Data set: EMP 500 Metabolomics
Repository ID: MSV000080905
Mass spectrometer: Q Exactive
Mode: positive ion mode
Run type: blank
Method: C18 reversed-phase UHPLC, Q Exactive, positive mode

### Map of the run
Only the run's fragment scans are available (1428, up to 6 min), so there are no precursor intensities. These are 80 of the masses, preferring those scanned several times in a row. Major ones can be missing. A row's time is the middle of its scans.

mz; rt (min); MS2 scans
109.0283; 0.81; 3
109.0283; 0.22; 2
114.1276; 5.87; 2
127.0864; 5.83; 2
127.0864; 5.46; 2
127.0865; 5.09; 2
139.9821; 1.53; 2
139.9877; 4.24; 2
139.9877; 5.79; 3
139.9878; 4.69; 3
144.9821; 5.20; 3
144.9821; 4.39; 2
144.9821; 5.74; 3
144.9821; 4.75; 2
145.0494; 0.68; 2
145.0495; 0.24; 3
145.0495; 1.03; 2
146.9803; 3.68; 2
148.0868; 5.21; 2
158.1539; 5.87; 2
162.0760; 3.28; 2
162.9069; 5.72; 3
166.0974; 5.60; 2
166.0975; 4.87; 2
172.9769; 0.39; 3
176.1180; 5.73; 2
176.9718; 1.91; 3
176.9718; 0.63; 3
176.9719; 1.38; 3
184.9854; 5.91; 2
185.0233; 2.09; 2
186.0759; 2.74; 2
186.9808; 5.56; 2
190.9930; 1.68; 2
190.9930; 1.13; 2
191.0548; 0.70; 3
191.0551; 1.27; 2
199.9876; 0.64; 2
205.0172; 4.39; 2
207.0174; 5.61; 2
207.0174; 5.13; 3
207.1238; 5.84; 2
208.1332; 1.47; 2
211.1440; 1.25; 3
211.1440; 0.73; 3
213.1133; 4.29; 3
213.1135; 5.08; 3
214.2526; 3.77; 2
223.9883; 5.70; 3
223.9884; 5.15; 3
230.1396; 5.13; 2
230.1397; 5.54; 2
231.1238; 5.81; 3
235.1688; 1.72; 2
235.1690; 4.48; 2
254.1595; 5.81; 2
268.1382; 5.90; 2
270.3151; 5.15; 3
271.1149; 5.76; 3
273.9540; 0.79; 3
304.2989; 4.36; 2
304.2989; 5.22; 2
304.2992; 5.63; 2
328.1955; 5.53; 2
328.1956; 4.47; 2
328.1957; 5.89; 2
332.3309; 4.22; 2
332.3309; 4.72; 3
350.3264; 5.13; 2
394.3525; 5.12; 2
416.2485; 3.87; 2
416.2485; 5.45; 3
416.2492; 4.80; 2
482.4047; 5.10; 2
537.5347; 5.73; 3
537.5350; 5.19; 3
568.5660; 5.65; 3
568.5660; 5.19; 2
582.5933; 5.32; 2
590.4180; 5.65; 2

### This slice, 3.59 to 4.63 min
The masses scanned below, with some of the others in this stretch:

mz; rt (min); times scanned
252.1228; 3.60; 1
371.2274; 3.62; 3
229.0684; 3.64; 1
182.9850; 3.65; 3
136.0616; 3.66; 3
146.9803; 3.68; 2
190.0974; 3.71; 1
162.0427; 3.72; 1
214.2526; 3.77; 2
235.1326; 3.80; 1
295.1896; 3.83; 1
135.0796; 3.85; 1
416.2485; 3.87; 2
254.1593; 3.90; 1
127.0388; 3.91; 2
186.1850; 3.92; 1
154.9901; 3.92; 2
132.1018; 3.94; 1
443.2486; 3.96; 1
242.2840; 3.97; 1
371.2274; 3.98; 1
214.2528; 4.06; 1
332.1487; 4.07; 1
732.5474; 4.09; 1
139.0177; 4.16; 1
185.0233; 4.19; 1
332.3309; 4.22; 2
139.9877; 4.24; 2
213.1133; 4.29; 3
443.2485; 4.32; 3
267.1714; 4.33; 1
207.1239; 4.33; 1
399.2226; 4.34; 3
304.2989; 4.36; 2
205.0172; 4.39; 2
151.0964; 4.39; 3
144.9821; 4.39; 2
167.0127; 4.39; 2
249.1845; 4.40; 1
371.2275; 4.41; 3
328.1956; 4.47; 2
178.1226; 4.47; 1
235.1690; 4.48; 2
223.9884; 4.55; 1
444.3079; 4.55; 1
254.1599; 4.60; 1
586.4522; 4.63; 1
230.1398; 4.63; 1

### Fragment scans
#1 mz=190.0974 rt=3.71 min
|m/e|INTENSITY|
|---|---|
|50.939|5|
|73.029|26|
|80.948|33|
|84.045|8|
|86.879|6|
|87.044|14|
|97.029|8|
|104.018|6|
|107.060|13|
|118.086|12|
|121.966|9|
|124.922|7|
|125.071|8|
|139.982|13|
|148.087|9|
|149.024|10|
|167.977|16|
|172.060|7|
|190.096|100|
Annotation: Neutral losses: C2H2O to 148.087. Fragments with one fitting formula: 148.087 C8H10N3+, 125.071 C6H9N2O+, 107.060 C6H7N2+, 84.045 C4H6NO+.

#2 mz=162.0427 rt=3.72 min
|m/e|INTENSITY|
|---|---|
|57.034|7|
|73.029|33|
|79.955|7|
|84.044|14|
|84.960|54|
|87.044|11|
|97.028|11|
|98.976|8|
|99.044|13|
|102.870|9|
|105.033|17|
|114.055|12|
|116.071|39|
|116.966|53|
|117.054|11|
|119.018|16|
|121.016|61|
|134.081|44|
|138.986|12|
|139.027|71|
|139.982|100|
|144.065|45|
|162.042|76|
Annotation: Tentative composition C6H9KN3+. This ion alone may not settle the call. Some main peaks are unassigned, so the spectrum may be mixed.

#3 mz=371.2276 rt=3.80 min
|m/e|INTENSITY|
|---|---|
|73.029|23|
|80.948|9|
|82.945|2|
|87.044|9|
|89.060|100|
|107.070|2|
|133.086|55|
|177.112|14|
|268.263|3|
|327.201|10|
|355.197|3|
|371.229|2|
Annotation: [M+H]+ of C16H34O9, probably Octaethylene glycol, OCCOCCOCCOCCOCCOCCOCCOCCO.
Candidates for C16H34O9 [M+H]+, with the chance of each:
- Octaethylene glycol, OCCOCCOCCOCCOCCOCCOCCOCCO 0.90
- none of these 0.10
Fragment ions:
- m/z 371.229 precursor
- m/z 327.201 C14H31O8+
- m/z 177.112 C8H17O4+
- m/z 89.060 C4H9O2+
- m/z 87.044 C4H7O2+
- m/z 73.029 C3H5O2+

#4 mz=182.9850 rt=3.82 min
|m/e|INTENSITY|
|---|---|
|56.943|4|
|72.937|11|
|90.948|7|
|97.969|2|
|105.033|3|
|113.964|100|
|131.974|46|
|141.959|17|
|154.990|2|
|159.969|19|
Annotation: Reads as inorganic or metal-containing ion.

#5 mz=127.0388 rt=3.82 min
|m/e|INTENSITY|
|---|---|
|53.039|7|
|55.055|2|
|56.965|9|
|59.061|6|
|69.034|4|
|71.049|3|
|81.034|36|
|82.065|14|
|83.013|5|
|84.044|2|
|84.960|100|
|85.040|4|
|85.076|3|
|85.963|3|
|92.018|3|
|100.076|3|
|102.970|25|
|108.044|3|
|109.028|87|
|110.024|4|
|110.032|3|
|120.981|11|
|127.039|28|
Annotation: Composition C6H7O3+; not identified further.

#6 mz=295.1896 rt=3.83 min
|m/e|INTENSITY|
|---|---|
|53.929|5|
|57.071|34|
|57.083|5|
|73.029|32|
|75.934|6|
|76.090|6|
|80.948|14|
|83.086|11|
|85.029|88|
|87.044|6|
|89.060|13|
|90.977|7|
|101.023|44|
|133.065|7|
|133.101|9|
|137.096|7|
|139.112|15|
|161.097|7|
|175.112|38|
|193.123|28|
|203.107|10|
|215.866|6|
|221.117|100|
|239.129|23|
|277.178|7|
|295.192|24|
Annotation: Ion C17H27O4+, likely [M+H]+ of C17H26O4; structure open.
Fragment ions:
- m/z 295.192 precursor
- m/z 239.129 C13H19O4+
- m/z 221.117 C13H17O3+
- m/z 193.123 C12H17O2+
- m/z 175.112 C12H15O+
- m/z 139.112 C9H15O+
- m/z 137.096 C9H13O+
- m/z 133.065 C9H9O+
- m/z 101.023 C4H5O3+
- m/z 87.044 C4H7O2+
- m/z 85.029 C4H5O2+
- m/z 83.086 C6H11+
- m/z 73.029 C3H5O2+
- m/z 57.071 C4H9+

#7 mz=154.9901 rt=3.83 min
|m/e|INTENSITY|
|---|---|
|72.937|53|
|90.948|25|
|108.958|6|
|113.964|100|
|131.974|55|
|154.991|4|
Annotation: Reads as inorganic or metal-containing ion.

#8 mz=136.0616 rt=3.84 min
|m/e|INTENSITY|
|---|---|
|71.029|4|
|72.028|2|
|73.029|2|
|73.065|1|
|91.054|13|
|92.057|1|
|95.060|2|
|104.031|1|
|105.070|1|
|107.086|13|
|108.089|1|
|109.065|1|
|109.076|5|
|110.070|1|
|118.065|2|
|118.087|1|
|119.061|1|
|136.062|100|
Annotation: Tentative composition C5H6N5+. This scan alone may not settle the call.

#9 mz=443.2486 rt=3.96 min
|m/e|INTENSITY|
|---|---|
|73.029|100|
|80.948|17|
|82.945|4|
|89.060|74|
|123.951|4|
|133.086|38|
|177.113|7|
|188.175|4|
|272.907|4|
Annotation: Ion C19H39O11+, likely [M+H]+ of C19H38O11; structure open.
Candidates for C19H38O11 [M+H]+, with the chance of each:
- O=COCCOCCOCCOCCOCCOCCOCCOCCOCCO (in silico) 0.17
- O=C(O)CCOCCOCCOCCOCCOCCOCCOCCOCCO 0.05
- none of these 0.78
Fragment ions:
- m/z 177.113 C8H17O4+
- m/z 89.060 C4H9O2+
- m/z 73.029 C3H5O2+

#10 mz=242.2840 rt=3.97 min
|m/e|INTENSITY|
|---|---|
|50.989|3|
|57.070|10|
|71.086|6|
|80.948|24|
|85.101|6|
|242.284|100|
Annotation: Composition C16H36N+; not identified further.

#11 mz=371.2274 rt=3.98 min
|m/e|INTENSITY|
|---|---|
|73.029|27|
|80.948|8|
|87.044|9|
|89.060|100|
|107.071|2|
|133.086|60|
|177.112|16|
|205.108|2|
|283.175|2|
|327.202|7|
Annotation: [M+H]+ of C16H34O9, probably Octaethylene glycol, OCCOCCOCCOCCOCCOCCOCCOCCO.
Candidates for C16H34O9 [M+H]+, with the chance of each:
- Octaethylene glycol, OCCOCCOCCOCCOCCOCCOCCOCCO 0.90
- none of these 0.10
Fragment ions:
- m/z 327.202 C14H31O8+
- m/z 177.112 C8H17O4+
- m/z 89.060 C4H9O2+
- m/z 87.044 C4H7O2+
- m/z 73.029 C3H5O2+

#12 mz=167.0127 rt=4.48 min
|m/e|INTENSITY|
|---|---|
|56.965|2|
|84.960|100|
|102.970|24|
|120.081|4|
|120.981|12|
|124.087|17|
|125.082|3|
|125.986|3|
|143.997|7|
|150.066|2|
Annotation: Reads as calcium adduct ion (CaC5H7N2O2+).

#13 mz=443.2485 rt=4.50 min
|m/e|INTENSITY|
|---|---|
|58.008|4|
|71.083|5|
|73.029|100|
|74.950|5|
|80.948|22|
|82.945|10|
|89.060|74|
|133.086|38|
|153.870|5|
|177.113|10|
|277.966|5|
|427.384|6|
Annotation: Ion C19H39O11+, likely [M+H]+ of C19H38O11; structure open.
Candidates for C19H38O11 [M+H]+, with the chance of each:
- O=COCCOCCOCCOCCOCCOCCOCCOCCOCCO (in silico) 0.17
- O=C(O)CCOCCOCCOCCOCCOCCOCCOCCOCCO 0.05
- none of these 0.78
Fragment ions:
- m/z 177.113 C8H17O4+
- m/z 89.060 C4H9O2+
- m/z 73.029 C3H5O2+

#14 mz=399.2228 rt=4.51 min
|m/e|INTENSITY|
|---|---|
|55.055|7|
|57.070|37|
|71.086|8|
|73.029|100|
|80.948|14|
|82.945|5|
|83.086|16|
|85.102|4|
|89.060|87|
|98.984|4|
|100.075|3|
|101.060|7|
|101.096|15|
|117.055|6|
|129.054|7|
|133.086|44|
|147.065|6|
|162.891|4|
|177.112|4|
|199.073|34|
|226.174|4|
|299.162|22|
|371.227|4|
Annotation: Ion C17H35O10+, likely [M+H]+ of C17H34O10; structure open.
Candidates for C17H34O10 [M+H]+, with the chance of each:
- O=COCCOCCOCCOCCOCCOCCOCCOCCO (in silico) 0.17
- O=C(O)CCOCCOCCOCCOCCOCCOCCOCCO 0.15
- none of these 0.68
Fragment ions:
- m/z 371.227 C16H35O9+
- m/z 177.112 C8H17O4+
- m/z 147.065 C6H11O4+
- m/z 129.054 C6H9O3+
- m/z 117.055 C5H9O3+
- m/z 101.096 C6H13O+
- m/z 101.060 C5H9O2+
- m/z 89.060 C4H9O2+
- m/z 83.086 C6H11+
- m/z 73.029 C3H5O2+
- m/z 71.086 C5H11+
- m/z 57.070 C4H9+
- m/z 55.055 C4H7+

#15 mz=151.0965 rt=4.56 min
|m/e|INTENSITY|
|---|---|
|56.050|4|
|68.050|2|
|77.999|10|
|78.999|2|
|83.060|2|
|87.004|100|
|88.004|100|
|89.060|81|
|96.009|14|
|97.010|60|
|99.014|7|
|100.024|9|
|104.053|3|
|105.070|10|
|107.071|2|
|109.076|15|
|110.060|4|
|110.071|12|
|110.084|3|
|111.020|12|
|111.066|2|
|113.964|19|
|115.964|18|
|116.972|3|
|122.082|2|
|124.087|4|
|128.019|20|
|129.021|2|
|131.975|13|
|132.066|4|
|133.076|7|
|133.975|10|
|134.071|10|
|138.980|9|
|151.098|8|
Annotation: Composition C6H15O4+; not identified further. Some main peaks are unassigned, so the spectrum may be mixed.

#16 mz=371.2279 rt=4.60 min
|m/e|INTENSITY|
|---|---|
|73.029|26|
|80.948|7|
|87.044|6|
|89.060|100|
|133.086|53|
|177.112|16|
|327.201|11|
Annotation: Tentatively Octaethylene glycol, OCCOCCOCCOCCOCCOCCOCCOCCO (C16H34O9, [M+H]+).
Candidates for C16H34O9 [M+H]+, with the chance of each:
- Octaethylene glycol, OCCOCCOCCOCCOCCOCCOCCOCCO 0.66
- none of these 0.34
Fragment ions:
- m/z 327.201 C14H31O8+
- m/z 177.112 C8H17O4+
- m/z 89.060 C4H9O2+
- m/z 87.044 C4H7O2+
- m/z 73.029 C3H5O2+

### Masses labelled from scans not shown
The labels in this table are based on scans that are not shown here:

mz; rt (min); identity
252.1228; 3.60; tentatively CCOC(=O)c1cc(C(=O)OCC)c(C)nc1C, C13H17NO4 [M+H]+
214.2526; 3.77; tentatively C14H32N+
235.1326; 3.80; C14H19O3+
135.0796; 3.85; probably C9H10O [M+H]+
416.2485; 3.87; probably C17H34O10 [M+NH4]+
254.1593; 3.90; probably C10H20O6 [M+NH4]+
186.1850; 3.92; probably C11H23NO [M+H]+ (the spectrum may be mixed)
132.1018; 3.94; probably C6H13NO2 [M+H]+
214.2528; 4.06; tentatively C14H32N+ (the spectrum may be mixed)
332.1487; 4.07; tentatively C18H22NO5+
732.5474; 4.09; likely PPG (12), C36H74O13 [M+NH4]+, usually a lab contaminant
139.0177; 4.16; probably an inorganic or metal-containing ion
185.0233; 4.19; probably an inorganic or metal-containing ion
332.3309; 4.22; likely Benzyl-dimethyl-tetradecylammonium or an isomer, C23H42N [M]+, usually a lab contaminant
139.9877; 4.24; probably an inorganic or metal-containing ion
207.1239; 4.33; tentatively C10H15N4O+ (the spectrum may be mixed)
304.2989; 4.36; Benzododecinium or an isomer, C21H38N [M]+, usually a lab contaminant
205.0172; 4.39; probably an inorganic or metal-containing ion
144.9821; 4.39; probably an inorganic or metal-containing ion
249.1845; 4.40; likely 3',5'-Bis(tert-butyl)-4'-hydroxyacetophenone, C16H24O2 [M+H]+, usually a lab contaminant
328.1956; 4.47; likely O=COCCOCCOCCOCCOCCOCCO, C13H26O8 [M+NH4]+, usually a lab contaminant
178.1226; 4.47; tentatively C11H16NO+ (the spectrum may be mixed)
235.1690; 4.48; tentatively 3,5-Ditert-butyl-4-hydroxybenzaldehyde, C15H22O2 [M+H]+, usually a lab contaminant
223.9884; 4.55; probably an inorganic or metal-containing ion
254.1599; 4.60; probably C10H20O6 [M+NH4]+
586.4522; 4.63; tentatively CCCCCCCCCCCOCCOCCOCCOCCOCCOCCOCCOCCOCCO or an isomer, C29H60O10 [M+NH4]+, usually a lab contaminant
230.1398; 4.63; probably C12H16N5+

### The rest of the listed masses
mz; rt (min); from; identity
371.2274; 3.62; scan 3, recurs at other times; likely Octaethylene glycol, C16H34O9 [M+H]+, usually a lab contaminant (perhaps background, or a peak's tail)
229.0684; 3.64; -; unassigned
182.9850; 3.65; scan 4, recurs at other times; probably an inorganic or metal-containing ion (perhaps background, or a peak's tail)
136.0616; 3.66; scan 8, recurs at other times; tentatively C5H6N5+ (perhaps background, or a peak's tail)
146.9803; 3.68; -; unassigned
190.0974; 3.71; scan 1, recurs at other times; unassigned (perhaps background, or a peak's tail)
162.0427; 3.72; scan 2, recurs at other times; tentatively C6H9KN3+ (the spectrum may be mixed) (perhaps background, or a peak's tail)
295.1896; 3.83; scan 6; probably C17H26O4 [M+H]+
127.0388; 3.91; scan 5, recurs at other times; probably C6H7O3+ (perhaps background, or a peak's tail)
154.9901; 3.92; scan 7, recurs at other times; probably an inorganic or metal-containing ion (perhaps background, or a peak's tail)
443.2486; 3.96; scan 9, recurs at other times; probably C19H38O11 [M+H]+ (perhaps background, or a peak's tail)
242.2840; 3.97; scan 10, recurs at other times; probably C16H36N+ (perhaps background, or a peak's tail)
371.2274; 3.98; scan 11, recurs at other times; likely Octaethylene glycol, C16H34O9 [M+H]+, usually a lab contaminant (perhaps background, or a peak's tail)
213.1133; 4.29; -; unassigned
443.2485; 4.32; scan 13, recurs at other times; probably C19H38O11 [M+H]+ (perhaps background, or a peak's tail)
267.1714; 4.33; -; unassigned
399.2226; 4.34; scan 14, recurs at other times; probably C17H34O10 [M+H]+ (perhaps background, or a peak's tail)
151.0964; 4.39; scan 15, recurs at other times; probably C6H15O4+ (the spectrum may be mixed) (perhaps background, or a peak's tail)
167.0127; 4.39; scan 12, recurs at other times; probably a calcium adduct ion (perhaps background, or a peak's tail)
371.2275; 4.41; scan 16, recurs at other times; tentatively Octaethylene glycol, C16H34O9 [M+H]+, usually a lab contaminant (perhaps background, or a peak's tail)
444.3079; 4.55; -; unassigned